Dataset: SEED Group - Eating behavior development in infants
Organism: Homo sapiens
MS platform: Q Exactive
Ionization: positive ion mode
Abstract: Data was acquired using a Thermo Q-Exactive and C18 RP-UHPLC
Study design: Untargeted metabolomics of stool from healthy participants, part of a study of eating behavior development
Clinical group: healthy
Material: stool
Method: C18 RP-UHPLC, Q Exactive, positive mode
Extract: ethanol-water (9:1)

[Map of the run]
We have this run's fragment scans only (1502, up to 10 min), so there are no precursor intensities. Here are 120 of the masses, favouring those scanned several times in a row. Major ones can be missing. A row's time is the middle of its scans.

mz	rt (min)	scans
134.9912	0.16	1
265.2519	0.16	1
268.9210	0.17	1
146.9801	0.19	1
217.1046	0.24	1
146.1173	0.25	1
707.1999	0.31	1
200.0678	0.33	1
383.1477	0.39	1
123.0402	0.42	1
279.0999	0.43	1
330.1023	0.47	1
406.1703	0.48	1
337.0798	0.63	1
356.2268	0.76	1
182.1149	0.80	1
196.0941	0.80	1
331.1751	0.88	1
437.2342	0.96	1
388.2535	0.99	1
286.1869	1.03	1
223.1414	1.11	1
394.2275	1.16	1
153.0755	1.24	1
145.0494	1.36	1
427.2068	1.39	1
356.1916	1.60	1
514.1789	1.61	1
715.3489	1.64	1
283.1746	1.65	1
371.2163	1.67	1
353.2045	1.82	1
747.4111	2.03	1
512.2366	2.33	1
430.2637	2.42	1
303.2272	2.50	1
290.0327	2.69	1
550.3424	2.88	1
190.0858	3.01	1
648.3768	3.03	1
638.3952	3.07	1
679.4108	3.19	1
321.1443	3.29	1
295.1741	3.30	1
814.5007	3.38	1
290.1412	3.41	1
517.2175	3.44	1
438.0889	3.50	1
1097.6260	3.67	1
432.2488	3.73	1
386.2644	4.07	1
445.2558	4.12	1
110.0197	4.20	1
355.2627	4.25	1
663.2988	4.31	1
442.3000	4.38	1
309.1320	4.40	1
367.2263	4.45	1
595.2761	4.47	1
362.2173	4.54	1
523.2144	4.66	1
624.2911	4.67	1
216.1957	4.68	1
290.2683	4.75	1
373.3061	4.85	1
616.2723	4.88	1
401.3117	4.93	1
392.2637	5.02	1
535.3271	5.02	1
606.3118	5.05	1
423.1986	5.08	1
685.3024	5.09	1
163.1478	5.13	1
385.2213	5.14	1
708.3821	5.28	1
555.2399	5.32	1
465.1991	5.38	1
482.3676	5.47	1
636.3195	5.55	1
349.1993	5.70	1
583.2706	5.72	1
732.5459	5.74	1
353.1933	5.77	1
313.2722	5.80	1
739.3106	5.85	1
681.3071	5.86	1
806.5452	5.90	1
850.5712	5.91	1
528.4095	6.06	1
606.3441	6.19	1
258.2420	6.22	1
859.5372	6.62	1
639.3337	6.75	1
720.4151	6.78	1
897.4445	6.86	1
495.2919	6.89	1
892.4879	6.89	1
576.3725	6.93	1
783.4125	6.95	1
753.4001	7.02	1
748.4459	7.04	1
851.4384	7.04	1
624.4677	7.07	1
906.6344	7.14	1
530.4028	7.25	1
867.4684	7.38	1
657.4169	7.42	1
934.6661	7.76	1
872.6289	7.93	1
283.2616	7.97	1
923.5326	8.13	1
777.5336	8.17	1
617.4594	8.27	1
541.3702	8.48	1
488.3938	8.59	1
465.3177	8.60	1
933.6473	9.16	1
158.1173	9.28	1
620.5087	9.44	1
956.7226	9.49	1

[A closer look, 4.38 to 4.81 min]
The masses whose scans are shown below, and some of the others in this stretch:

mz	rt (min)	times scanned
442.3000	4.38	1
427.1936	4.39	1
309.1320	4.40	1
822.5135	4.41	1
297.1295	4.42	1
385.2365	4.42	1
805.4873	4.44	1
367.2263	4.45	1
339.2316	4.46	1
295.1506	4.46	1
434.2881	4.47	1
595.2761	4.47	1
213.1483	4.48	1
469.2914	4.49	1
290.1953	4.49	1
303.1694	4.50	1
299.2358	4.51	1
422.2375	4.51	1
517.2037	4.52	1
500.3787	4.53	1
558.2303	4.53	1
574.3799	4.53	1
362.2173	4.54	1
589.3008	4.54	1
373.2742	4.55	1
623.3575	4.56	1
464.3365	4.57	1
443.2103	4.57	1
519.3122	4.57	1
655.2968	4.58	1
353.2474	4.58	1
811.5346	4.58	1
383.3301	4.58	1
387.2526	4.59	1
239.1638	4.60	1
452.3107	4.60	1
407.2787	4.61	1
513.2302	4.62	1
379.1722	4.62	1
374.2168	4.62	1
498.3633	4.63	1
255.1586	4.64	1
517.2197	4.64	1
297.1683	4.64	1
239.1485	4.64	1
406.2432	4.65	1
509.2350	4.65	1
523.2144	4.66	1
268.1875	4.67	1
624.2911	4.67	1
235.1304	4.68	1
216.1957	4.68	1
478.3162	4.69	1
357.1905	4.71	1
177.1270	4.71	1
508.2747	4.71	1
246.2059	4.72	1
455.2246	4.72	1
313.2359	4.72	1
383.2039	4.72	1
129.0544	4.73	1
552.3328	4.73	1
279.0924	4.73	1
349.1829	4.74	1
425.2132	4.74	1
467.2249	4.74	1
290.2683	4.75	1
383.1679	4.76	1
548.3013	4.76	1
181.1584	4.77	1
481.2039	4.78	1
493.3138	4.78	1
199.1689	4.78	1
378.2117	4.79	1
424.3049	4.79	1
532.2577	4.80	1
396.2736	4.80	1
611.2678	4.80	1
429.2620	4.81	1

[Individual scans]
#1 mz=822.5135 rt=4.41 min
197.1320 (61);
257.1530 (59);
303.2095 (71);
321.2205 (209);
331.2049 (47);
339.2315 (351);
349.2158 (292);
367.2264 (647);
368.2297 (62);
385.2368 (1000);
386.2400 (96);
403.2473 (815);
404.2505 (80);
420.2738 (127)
Tentatively Dehydrocholic acid, CC(CCC(=O)O)C1CCC2C3C(=O)CC4CC(=O)CCC4(C)C3CC(=O)C12C or a related isomer (C24H34O5, [2M+NH4]+). Another ion of the same compound would help confirm this.
Peak formulas, by exact mass:
  m/z 420.2738 C24H38NO5+
  m/z 403.2473 C24H35O5+
  m/z 385.2368 C24H33O4+
  m/z 367.2264 C24H31O3+
  m/z 349.2158 C24H29O2+
  m/z 339.2315 C23H31O2+
  m/z 331.2049 C24H27O+
  m/z 321.2205 C23H29O+
  m/z 303.2095 C23H27+
  m/z 257.1530 C17H21O2+
  m/z 197.1320 C15H17+

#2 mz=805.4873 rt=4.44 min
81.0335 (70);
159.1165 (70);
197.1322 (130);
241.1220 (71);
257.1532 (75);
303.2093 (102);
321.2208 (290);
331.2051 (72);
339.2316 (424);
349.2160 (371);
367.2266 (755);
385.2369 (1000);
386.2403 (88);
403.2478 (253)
Appears at about the same time as scan 1, and together they fit one molecule, C24H34O5, as [2M+NH4]+ there and [2M+H]+ here. The ion is then C48H69O10+.
Peak formulas, by exact mass:
  m/z 403.2478 C24H35O5+
  m/z 385.2369 C24H33O4+
  m/z 367.2266 C24H31O3+
  m/z 349.2160 C24H29O2+
  m/z 339.2316 C23H31O2+
  m/z 331.2051 C24H27O+
  m/z 321.2208 C23H29O+
  m/z 303.2093 C23H27+
  m/z 257.1532 C17H21O2+
  m/z 241.1220 C16H17O2+
  m/z 197.1322 C15H17+
  m/z 159.1165 C12H15+
  m/z 81.0335 C5H5O+

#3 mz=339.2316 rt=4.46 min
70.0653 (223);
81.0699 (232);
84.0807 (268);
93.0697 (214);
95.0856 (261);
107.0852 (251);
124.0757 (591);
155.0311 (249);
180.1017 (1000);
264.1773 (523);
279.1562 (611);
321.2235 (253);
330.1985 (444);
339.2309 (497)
Fragments with one fitting formula: 124.0757 C7H10NO+, 107.0852 C8H11+, 95.0856 C7H11+, 93.0697 C7H9+, 84.0807 C5H10N+, 81.0699 C6H9+, 70.0653 C4H8N+. Commonly read as 84.0807 (lysine or pipecolate immonium), 70.0653 (proline immonium), though other structures fit.

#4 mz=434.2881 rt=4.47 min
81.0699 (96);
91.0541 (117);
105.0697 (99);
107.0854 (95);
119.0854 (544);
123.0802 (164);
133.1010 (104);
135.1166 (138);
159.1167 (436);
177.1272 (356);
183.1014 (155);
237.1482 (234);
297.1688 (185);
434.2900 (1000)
Composition C25H40NO5+; not identified further.
Peak formulas, by exact mass:
  m/z 434.2900 C25H40NO5+ precursor
  m/z 297.1688 C16H25O5+
  m/z 237.1482 C14H21O3+
  m/z 183.1014 C10H15O3+
  m/z 177.1272 C12H17O+
  m/z 159.1167 C12H15+
  m/z 135.1166 C10H15+
  m/z 123.0802 C8H11O+
  m/z 119.0854 C9H11+
  m/z 107.0854 C8H11+
  m/z 105.0697 C8H9+
  m/z 91.0541 C7H7+
  m/z 81.0699 C6H9+

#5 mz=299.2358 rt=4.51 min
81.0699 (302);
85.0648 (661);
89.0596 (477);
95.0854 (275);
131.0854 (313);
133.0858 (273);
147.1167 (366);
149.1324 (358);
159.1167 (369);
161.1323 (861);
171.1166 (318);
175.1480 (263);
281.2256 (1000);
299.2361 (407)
Ion formula probably C21H31O+.
Chance of each structure:
  5beta-pregnan-3,20-dione, CC(=O)C1CCC2C3CCC4CC(=O)CCC4(C)C3CCC12C as [M+H-H2O]+ 0.25
  CC(=O)C1CCC2C3C=CC4=CCCCC4(C)C3CCC12C as [M+H]+ 0.13
  C=C1CCCCC1=CC=C1CCCC2(C)C(C(C)=O)CCC12 as [M+H]+ 0.08
  something else 0.54
Peak formulas, by exact mass:
  m/z 299.2361 C21H31O+ precursor
  m/z 281.2256 C21H29+ loss of H2O
  m/z 175.1480 C13H19+
  m/z 171.1166 C13H15+
  m/z 161.1323 C12H17+
  m/z 159.1167 C12H15+
  m/z 149.1324 C11H17+
  m/z 147.1167 C11H15+
  m/z 131.0854 C10H11+
  m/z 95.0854 C7H11+
  m/z 85.0648 C5H9O+
  m/z 81.0699 C6H9+

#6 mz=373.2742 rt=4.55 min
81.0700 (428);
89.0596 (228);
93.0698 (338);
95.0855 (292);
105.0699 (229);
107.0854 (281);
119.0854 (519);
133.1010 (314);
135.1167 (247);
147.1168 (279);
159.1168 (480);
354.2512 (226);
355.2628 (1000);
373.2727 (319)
Composition C24H37O3+; not identified further. Class: Steroids and steroid derivatives.
Peak formulas, by exact mass:
  m/z 373.2727 C24H37O3+ precursor
  m/z 355.2628 C24H35O2+ loss of H2O
  m/z 159.1168 C12H15+
  m/z 147.1168 C11H15+
  m/z 135.1167 C10H15+
  m/z 119.0854 C9H11+
  m/z 107.0854 C8H11+
  m/z 105.0699 C8H9+
  m/z 95.0855 C7H11+
  m/z 93.0698 C7H9+
  m/z 81.0700 C6H9+

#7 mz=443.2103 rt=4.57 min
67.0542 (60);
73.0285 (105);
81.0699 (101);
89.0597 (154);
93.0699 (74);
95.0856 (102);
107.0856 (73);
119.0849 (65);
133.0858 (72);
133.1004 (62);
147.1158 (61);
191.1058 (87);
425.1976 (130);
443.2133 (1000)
Fragments with one fitting formula: 119.0849 C9H11+, 107.0856 C8H11+, 95.0856 C7H11+, 93.0699 C7H9+, 89.0597 C4H9O2+, 81.0699 C6H9+, 73.0285 C3H5O2+, 67.0542 C5H7+. Commonly read as 89.0597 (polyethylene glycol unit), though other structures fit.

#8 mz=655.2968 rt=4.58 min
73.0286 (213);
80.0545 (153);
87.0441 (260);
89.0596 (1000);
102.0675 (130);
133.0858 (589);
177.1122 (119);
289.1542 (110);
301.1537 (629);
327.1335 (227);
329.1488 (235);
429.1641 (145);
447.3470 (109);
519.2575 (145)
Fragments with one fitting formula: 89.0596 C4H9O2+, 87.0441 C4H7O2+, 73.0286 C3H5O2+. Commonly read as 89.0596 (polyethylene glycol unit), though other structures fit.

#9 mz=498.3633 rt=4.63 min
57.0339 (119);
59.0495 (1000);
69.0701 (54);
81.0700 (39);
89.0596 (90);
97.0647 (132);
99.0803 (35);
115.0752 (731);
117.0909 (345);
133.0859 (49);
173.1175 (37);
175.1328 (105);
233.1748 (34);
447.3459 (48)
Likely formula C24H48O9 ([M+NH4]+, ion C24H52NO9+). Class: Organooxygen compounds.
Peak formulas, by exact mass:
  m/z 175.1328 C9H19O3+
  m/z 117.0909 C6H13O2+
  m/z 115.0752 C6H11O2+
  m/z 97.0647 C6H9O+
  m/z 89.0596 C4H9O2+
  m/z 69.0701 C5H9+
  m/z 59.0495 C3H7O+
  m/z 57.0339 C3H5O+

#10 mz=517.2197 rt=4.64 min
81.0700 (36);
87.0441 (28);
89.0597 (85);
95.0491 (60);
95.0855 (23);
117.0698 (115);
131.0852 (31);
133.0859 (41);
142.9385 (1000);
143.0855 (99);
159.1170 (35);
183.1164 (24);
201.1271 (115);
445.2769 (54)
Fragments with one fitting formula: 143.0855 C11H11+, 117.0698 C9H9+, 95.0491 C6H7O+, 89.0597 C4H9O2+.

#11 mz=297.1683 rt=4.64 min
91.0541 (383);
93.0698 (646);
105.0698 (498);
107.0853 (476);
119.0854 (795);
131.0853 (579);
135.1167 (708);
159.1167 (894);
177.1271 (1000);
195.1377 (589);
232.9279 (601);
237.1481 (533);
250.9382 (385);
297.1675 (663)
Losses from the precursor: C2H4O2 to 237.1481, C6H10O5 to 135.1167. Fragments with one fitting formula: 159.1167 C12H15+, 135.1167 C10H15+, 131.0853 C10H11+, 119.0854 C9H11+, 107.0853 C8H11+, 105.0698 C8H9+, 93.0698 C7H9+, 91.0541 C7H7+. Commonly read as 91.0541 (benzyl or tropylium), though other structures fit.

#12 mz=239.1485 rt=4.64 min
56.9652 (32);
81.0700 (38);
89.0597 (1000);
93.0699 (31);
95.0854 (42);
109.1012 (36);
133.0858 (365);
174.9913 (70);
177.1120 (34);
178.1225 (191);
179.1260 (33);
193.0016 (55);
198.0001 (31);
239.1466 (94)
[M+H]+ of C10H22O6; best candidate, uncertain: pentaethylene glycol, OCCOCCOCCOCCOCCO.
Chance of each structure for C10H22O6 [M+H]+:
  pentaethylene glycol, OCCOCCOCCOCCOCCO 0.52
  4-[2-[2-(2-hydroxyethoxy)ethoxy]ethoxy]butane-1,3-diol, OCCOCCOCCOCC(O)CCO 0.04
  2-[2-[1-[2-(2-hydroxyethoxy)ethoxy]ethoxy]ethoxy]ethanol, CC(OCCOCCO)OCCOCCO 0.04
  something else 0.40
Peak formulas, by exact mass:
  m/z 239.1466 C10H23O6+ precursor
  m/z 95.0854 C7H11+
  m/z 89.0597 C4H9O2+

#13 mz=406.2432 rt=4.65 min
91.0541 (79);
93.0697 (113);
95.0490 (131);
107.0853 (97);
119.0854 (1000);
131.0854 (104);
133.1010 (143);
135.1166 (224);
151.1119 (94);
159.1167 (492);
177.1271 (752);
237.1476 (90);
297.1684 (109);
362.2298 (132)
Likely formula C19H32O8 ([M+NH4]+, ion C19H36NO8+). This scan alone may not settle the call.
Peak formulas, by exact mass:
  m/z 297.1684 C16H25O5+
  m/z 177.1271 C12H17O+
  m/z 159.1167 C12H15+
  m/z 151.1119 C10H15O+
  m/z 135.1166 C10H15+
  m/z 131.0854 C10H11+
  m/z 119.0854 C9H11+
  m/z 107.0853 C8H11+
  m/z 95.0490 C6H7O+
  m/z 93.0697 C7H9+
  m/z 91.0541 C7H7+

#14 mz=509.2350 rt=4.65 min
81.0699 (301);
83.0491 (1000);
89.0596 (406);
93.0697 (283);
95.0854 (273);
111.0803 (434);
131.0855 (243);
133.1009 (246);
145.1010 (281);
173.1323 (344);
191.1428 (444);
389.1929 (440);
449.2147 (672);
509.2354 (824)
Ion formula probably C24H38NaO10+. Another ion of the same compound would help confirm this.
Peak formulas, by exact mass:
  m/z 509.2354 C24H38NaO10+ precursor
  m/z 449.2147 C22H34NaO8+ loss of C2H4O2
  m/z 389.1929 C20H30NaO6+
  m/z 191.1428 C13H19O+
  m/z 173.1323 C13H17+
  m/z 145.1010 C11H13+
  m/z 131.0855 C10H11+
  m/z 111.0803 C7H11O+
  m/z 95.0854 C7H11+
  m/z 93.0697 C7H9+
  m/z 89.0596 C4H9O2+
  m/z 83.0491 C5H7O+
  m/z 81.0699 C6H9+

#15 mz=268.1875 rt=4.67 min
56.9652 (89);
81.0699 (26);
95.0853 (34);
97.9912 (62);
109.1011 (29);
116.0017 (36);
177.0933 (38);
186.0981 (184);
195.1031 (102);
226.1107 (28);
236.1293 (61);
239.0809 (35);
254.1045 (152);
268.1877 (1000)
Composition C13H27NNaO3+; not identified further. Another ion of the same compound would help confirm this.

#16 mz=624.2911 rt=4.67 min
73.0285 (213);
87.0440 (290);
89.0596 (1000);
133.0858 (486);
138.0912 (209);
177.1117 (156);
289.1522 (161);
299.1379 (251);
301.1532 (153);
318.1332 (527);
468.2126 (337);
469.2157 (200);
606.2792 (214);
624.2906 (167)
Losses from the precursor: H2O to 606.2792. Fragments with one fitting formula: 138.0912 C8H12NO+, 89.0596 C4H9O2+, 87.0440 C4H7O2+, 73.0285 C3H5O2+. Commonly read as 89.0596 (polyethylene glycol unit), though other structures fit. Formula candidates: C33H42N3O9+, score 0.29.

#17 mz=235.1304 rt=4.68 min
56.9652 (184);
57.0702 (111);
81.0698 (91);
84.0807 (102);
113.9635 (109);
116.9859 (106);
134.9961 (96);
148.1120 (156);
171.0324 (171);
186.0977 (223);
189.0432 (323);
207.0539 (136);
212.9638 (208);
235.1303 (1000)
Fragments with one fitting formula: 84.0807 C5H10N+, 81.0698 C6H9+, 57.0702 C4H9+. Commonly read as 84.0807 (lysine or pipecolate immonium), though other structures fit.

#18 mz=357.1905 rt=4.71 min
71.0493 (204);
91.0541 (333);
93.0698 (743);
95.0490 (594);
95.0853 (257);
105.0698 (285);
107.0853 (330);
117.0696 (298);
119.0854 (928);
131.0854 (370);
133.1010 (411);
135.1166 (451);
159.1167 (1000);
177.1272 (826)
Losses from the precursor: C6H12O6 to 177.1272. Fragments with one fitting formula: 159.1167 C12H15+, 135.1166 C10H15+, 131.0854 C10H11+, 119.0854 C9H11+, 117.0696 C9H9+, 107.0853 C8H11+, 105.0698 C8H9+, 95.0853 C7H11+, 95.0490 C6H7O+, 93.0698 C7H9+, 91.0541 C7H7+, 71.0493 C4H7O+. Commonly read as 91.0541 (benzyl or tropylium), though other structures fit.

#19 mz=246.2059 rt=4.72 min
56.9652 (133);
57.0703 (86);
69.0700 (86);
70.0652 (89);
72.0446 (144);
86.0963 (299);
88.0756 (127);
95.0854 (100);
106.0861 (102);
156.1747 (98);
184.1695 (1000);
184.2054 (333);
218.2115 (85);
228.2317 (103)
Ion formula probably C13H28NO3+. Another ion of the same compound would help confirm this.
Peak formulas, by exact mass:
  m/z 218.2115 C12H28NO2+ loss of CO
  m/z 184.2054 C12H26N+ loss of CH2O3
  m/z 184.1695 C11H22NO+ loss of C2H6O2
  m/z 156.1747 C10H22N+ loss of C3H6O3
  m/z 95.0854 C7H11+
  m/z 69.0700 C5H9+
  m/z 57.0703 C4H9+

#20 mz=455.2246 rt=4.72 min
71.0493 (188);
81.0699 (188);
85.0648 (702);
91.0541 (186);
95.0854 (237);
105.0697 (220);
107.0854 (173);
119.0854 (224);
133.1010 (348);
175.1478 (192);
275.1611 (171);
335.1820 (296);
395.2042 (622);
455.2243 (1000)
Likely formula C21H36O9 ([M+Na]+, ion C21H36NaO9+).
Peak formulas, by exact mass:
  m/z 455.2243 C21H36NaO9+ precursor
  m/z 395.2042 C19H32NaO7+ loss of C2H4O2
  m/z 335.1820 C17H28NaO5+
  m/z 275.1611 C15H24NaO3+
  m/z 175.1478 C13H19+
  m/z 119.0854 C9H11+
  m/z 107.0854 C8H11+
  m/z 105.0697 C8H9+
  m/z 95.0854 C7H11+
  m/z 91.0541 C7H7+
  m/z 85.0648 C5H9O+
  m/z 81.0699 C6H9+
  m/z 71.0493 C4H7O+

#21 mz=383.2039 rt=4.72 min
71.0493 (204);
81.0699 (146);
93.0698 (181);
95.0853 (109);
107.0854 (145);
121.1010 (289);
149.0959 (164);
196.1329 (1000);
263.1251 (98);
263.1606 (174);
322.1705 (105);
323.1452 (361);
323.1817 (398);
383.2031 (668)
Likely formula C18H32O7 ([M+Na]+, ion C18H32NaO7+). This scan alone may not settle the call.
Peak formulas, by exact mass:
  m/z 383.2031 C18H32NaO7+ precursor
  m/z 323.1817 C16H28NaO5+ loss of C2H4O2
  m/z 323.1452 C15H24NaO6+ loss of C3H8O
  m/z 263.1606 C14H24NaO3+
  m/z 263.1251 C13H20NaO4+
  m/z 149.0959 C10H13O+
  m/z 121.1010 C9H13+
  m/z 107.0854 C8H11+
  m/z 95.0853 C7H11+
  m/z 93.0698 C7H9+
  m/z 81.0699 C6H9+
  m/z 71.0493 C4H7O+

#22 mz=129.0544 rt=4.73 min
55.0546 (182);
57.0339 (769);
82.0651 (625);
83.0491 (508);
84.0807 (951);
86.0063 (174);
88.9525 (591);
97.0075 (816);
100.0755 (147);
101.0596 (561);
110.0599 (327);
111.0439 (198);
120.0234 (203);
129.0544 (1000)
Losses from the precursor: H2O to 111.0439, CO to 101.0596, CH2O2 to 83.0491, C2H2O3 to 55.0546. Fragments with one fitting formula: 111.0439 C6H7O2+, 101.0596 C5H9O2+, 83.0491 C5H7O+, 57.0339 C3H5O+, 55.0546 C4H7+.

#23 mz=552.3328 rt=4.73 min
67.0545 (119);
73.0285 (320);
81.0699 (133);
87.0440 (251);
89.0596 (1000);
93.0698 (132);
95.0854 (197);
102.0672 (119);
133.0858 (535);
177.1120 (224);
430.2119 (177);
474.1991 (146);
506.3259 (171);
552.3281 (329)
Likely formula C33H45NO6 ([M+H]+, ion C33H46NO6+). This scan alone may not settle the call.
Chance of each structure for C33H45NO6 [M+H]+:
  CC(CCC(=O)NC(Cc1ccccc1)C(=O)O)C1CCC2C3C(=O)CC4CC(O)CCC4(C)C3CC(=O)C12C (in silico) 0.14
  something else 0.86
Peak formulas, by exact mass:
  m/z 552.3281 C33H46NO6+ precursor
  m/z 506.3259 C32H44NO4+ loss of CH2O2
  m/z 95.0854 C7H11+
  m/z 93.0698 C7H9+
  m/z 87.0440 C4H7O2+
  m/z 81.0699 C6H9+
  m/z 73.0285 C3H5O2+
  m/z 67.0545 C5H7+

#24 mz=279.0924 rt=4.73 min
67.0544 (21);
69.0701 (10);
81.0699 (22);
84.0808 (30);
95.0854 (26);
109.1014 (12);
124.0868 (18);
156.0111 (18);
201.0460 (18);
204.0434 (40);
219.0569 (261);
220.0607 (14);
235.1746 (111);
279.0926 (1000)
Fragments with one fitting formula: 124.0868 C6H10N3+, 84.0808 C5H10N+, 67.0544 C5H7+.

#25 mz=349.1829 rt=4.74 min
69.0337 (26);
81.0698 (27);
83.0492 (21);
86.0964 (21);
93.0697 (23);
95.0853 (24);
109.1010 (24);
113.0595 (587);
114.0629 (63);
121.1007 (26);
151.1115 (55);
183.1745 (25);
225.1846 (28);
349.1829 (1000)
Likely heptaethylene glycol, OCCOCCOCCOCCOCCOCCOCCO (C14H30O8, [M+Na]+). Class: Organooxygen compounds. Another ion of the same compound would help confirm this.
Peak formulas, by exact mass:
  m/z 349.1829 C14H30NaO8+ precursor
  m/z 183.1745 C12H23O+
  m/z 151.1115 C10H15O+
  m/z 121.1007 C9H13+
  m/z 113.0595 C6H9O2+
  m/z 109.1010 C8H13+
  m/z 95.0853 C7H11+
  m/z 81.0698 C6H9+
  m/z 69.0337 C4H5O+

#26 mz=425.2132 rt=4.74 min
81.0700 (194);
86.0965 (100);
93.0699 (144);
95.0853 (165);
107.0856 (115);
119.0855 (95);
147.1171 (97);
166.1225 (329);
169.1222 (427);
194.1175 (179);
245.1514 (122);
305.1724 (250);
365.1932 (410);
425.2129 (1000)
Losses from the precursor: C2H4O2 to 365.1932, C6H12O6 to 245.1514. Fragments with one fitting formula: 169.1222 C10H17O2+, 166.1225 C10H16NO+, 147.1171 C11H15+, 119.0855 C9H11+, 107.0856 C8H11+, 95.0853 C7H11+, 93.0699 C7H9+, 86.0965 C5H12N+, 81.0700 C6H9+. Commonly read as 86.0965 (leucine or isoleucine immonium), though other structures fit.

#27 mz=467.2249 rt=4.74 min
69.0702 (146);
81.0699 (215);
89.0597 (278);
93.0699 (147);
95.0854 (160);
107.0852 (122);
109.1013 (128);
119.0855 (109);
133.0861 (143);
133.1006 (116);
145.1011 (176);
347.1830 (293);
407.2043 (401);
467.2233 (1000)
Losses from the precursor: C2H4O2 to 407.2043. Fragments with one fitting formula: 145.1011 C11H13+, 119.0855 C9H11+, 109.1013 C8H13+, 107.0852 C8H11+, 95.0854 C7H11+, 93.0699 C7H9+, 89.0597 C4H9O2+, 81.0699 C6H9+, 69.0702 C5H9+. Commonly read as 89.0597 (polyethylene glycol unit), though other structures fit.

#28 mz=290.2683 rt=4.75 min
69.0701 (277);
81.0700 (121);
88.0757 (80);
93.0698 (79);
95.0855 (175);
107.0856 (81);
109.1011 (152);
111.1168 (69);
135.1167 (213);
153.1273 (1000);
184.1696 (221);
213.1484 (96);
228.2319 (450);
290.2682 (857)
Likely formula C16H35NO3 ([M+H]+, ion C16H36NO3+). This scan alone may not settle the call.
Chance of each structure for C16H35NO3 [M+H]+:
  N,N-bis(2-hydroxyethyl)dodecan-1-amine oxide, CCCCCCCCCCCC[N+]([O-])(CCO)CCO 0.19
  2-[decyl-[2-(2-hydroxyethoxy)ethyl]amino]ethanol, CCCCCCCCCCN(CCO)CCOCCO 0.17
  1-[bis(2-hydroxyethyl)amino]dodecan-2-ol, CCCCCCCCCCC(O)CN(CCO)CCO 0.04
  something else 0.60
Peak formulas, by exact mass:
  m/z 290.2682 C16H36NO3+ precursor
  m/z 228.2319 C14H30NO+ loss of C2H6O2
  m/z 153.1273 C10H17O+
  m/z 135.1167 C10H15+
  m/z 111.1168 C8H15+
  m/z 109.1011 C8H13+
  m/z 107.0856 C8H11+
  m/z 95.0855 C7H11+
  m/z 93.0698 C7H9+
  m/z 88.0757 C4H10NO+
  m/z 81.0700 C6H9+
  m/z 69.0701 C5H9+

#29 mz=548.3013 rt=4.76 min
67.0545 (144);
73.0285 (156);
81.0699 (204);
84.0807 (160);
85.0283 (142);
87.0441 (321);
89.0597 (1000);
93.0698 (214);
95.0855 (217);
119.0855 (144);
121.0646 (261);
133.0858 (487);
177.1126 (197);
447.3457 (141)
Ion formula probably C30H46NO6S+. This scan alone may not settle the call.
Peak formulas, by exact mass:
  m/z 121.0646 C8H9O+
  m/z 119.0855 C9H11+
  m/z 95.0855 C7H11+
  m/z 93.0698 C7H9+
  m/z 87.0441 C4H7O2+
  m/z 85.0283 C4H5O2+
  m/z 84.0807 C5H10N+
  m/z 81.0699 C6H9+
  m/z 73.0285 C3H5O2+
  m/z 67.0545 C5H7+

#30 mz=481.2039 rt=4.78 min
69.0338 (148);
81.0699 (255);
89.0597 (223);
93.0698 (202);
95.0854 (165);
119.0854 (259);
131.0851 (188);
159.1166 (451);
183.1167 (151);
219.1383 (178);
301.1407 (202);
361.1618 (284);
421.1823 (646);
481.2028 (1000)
Likely formula C22H34O10 ([M+Na]+, ion C22H34NaO10+).
Peak formulas, by exact mass:
  m/z 481.2028 C22H34NaO10+ precursor
  m/z 421.1823 C20H30NaO8+ loss of C2H4O2
  m/z 361.1618 C18H26NaO6+
  m/z 301.1407 C16H22NaO4+
  m/z 219.1383 C14H19O2+
  m/z 183.1167 C14H15+
  m/z 159.1166 C12H15+
  m/z 131.0851 C10H11+
  m/z 119.0854 C9H11+
  m/z 95.0854 C7H11+
  m/z 93.0698 C7H9+
  m/z 89.0597 C4H9O2+
  m/z 81.0699 C6H9+
  m/z 69.0338 C4H5O+

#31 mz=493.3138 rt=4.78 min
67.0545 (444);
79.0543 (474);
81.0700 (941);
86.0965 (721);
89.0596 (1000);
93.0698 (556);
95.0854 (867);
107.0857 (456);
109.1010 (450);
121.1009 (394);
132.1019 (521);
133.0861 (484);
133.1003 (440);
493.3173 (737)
Fragments with one fitting formula: 132.1019 C6H14NO2+, 121.1009 C9H13+, 109.1010 C8H13+, 107.0857 C8H11+, 95.0854 C7H11+, 93.0698 C7H9+, 89.0596 C4H9O2+, 86.0965 C5H12N+, 81.0700 C6H9+, 79.0543 C6H7+, 67.0545 C5H7+. Commonly read as 89.0596 (polyethylene glycol unit), 86.0965 (leucine or isoleucine immonium), though other structures fit.

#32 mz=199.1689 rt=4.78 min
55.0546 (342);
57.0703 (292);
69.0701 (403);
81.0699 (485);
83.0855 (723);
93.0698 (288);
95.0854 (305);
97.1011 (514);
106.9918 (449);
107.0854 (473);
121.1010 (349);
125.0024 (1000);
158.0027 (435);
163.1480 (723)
Composition C12H23O2+; not identified further.
Peak formulas, by exact mass:
  m/z 163.1480 C12H19+ loss of 2 H2O
  m/z 121.1010 C9H13+
  m/z 107.0854 C8H11+
  m/z 97.1011 C7H13+
  m/z 95.0854 C7H11+
  m/z 93.0698 C7H9+
  m/z 83.0855 C6H11+
  m/z 81.0699 C6H9+
  m/z 69.0701 C5H9+
  m/z 57.0703 C4H9+
  m/z 55.0546 C4H7+

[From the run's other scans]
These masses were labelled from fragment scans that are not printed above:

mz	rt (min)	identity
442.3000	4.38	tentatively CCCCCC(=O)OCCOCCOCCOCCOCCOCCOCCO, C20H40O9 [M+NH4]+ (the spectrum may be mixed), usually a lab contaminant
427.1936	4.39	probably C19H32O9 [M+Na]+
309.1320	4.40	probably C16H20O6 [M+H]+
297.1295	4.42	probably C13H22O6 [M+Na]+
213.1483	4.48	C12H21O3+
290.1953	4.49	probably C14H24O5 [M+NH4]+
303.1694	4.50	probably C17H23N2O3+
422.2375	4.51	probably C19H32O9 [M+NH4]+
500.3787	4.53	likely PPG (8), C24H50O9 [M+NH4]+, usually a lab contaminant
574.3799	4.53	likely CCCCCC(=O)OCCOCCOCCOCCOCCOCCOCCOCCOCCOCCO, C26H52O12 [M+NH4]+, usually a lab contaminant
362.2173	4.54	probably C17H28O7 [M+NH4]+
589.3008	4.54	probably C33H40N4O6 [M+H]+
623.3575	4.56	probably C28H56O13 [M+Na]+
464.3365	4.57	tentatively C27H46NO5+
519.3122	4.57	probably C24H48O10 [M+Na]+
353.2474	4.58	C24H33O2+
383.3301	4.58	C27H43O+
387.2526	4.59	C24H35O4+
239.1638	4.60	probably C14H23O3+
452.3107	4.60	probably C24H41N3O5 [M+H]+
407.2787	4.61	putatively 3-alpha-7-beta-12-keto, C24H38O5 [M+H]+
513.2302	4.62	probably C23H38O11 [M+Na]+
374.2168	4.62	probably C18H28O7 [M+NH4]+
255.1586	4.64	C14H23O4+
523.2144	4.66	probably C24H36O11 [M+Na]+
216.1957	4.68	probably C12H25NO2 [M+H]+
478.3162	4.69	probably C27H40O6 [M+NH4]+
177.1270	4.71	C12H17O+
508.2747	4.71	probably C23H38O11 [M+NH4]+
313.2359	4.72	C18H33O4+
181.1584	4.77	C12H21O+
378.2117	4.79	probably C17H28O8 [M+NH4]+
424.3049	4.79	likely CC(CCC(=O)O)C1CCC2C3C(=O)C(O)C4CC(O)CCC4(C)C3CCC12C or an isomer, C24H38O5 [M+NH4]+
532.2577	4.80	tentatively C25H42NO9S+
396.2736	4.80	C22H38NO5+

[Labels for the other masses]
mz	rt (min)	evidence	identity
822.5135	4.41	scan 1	tentatively Dehydrocholic acid or an isomer, C24H34O5 [2M+NH4]+
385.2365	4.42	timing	probably [M+H-H2O]+ of the molecule that gives 822.5135 (tentatively Dehydrocholic acid or an isomer)
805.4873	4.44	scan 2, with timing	probably [2M+H]+ of the molecule that gives 822.5135 (tentatively Dehydrocholic acid or an isomer)
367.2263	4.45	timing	probably [M+H-2H2O]+ of the molecule that gives 822.5135 (tentatively Dehydrocholic acid or an isomer)
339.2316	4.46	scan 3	unknown
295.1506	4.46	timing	probably [M+Na]+ of the molecule that gives 290.1953 (C14H24O5)
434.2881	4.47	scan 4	C25H40NO5+
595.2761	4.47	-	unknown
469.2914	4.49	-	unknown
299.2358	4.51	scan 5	tentatively C21H31O+
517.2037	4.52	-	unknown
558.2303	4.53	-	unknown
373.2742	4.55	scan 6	C24H37O3+
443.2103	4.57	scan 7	unknown
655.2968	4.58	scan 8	unknown
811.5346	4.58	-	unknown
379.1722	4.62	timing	probably [M+Na]+ of the molecule that gives 374.2168 (C18H28O7)
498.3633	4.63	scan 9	probably C24H48O9 [M+NH4]+
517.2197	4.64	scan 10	unknown
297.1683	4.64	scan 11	unknown
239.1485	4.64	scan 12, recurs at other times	tentatively pentaethylene glycol, C10H22O6 [M+H]+, usually a lab contaminant (perhaps background, or a peak's tail)
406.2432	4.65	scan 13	probably C19H32O8 [M+NH4]+
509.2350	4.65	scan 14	tentatively C24H38NaO10+
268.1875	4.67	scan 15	probably C13H27NNaO3+
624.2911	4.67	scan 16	unknown
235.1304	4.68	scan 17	unknown
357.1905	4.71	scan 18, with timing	probably [M+H]+ of the molecule that gives 374.2168 (C18H28O7)
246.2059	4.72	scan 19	tentatively C13H28NO3+
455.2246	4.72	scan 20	probably C21H36O9 [M+Na]+
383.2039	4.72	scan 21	probably C18H32O7 [M+Na]+
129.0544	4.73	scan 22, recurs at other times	unknown (perhaps background, or a peak's tail)
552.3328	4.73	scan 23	probably C33H45NO6 [M+H]+
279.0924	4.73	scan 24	unknown
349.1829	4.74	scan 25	likely heptaethylene glycol, C14H30O8 [M+Na]+, usually a lab contaminant
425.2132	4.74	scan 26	unknown
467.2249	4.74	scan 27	unknown
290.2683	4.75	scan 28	probably C16H35NO3 [M+H]+
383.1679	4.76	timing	probably [M+Na]+ of the molecule that gives 378.2117 (C17H28O8)
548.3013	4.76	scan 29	tentatively C30H46NO6S+
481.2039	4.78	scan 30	probably C22H34O10 [M+Na]+
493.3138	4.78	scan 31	unknown
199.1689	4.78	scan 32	C12H23O2+
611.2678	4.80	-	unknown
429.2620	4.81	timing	probably [M+Na]+ of the molecule that gives 424.3049 (C24H38O5)

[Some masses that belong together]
- At 4.41 min, 4 masses probably come from one molecule, tentatively Dehydrocholic acid or an isomer (C24H34O5): 822.5135 [2M+NH4]+, 385.2365 [M+H-H2O]+, 367.2263 [M+H-2H2O]+ and 805.4873 [2M+H]+.
- At 4.49 min, 2 masses probably come from one molecule, C14H24O5: 290.1953 [M+NH4]+ and 295.1506 [M+Na]+.
- At 4.62 min, 3 masses probably come from one molecule, C18H28O7: 374.2168 [M+NH4]+, 357.1905 [M+H]+ and 379.1722 [M+Na]+.
- At 4.79 min, 2 masses probably come from one molecule, C17H28O8: 378.2117 [M+NH4]+ and 383.1679 [M+Na]+.
- At 4.79 min, 2 masses probably come from one molecule, likely CC(CCC(=O)O)C1CCC2C3C(=O)C(O)C4CC(O)CCC4(C)C3CCC12C or an isomer (C24H38O5): 424.3049 [M+NH4]+ and 429.2620 [M+Na]+.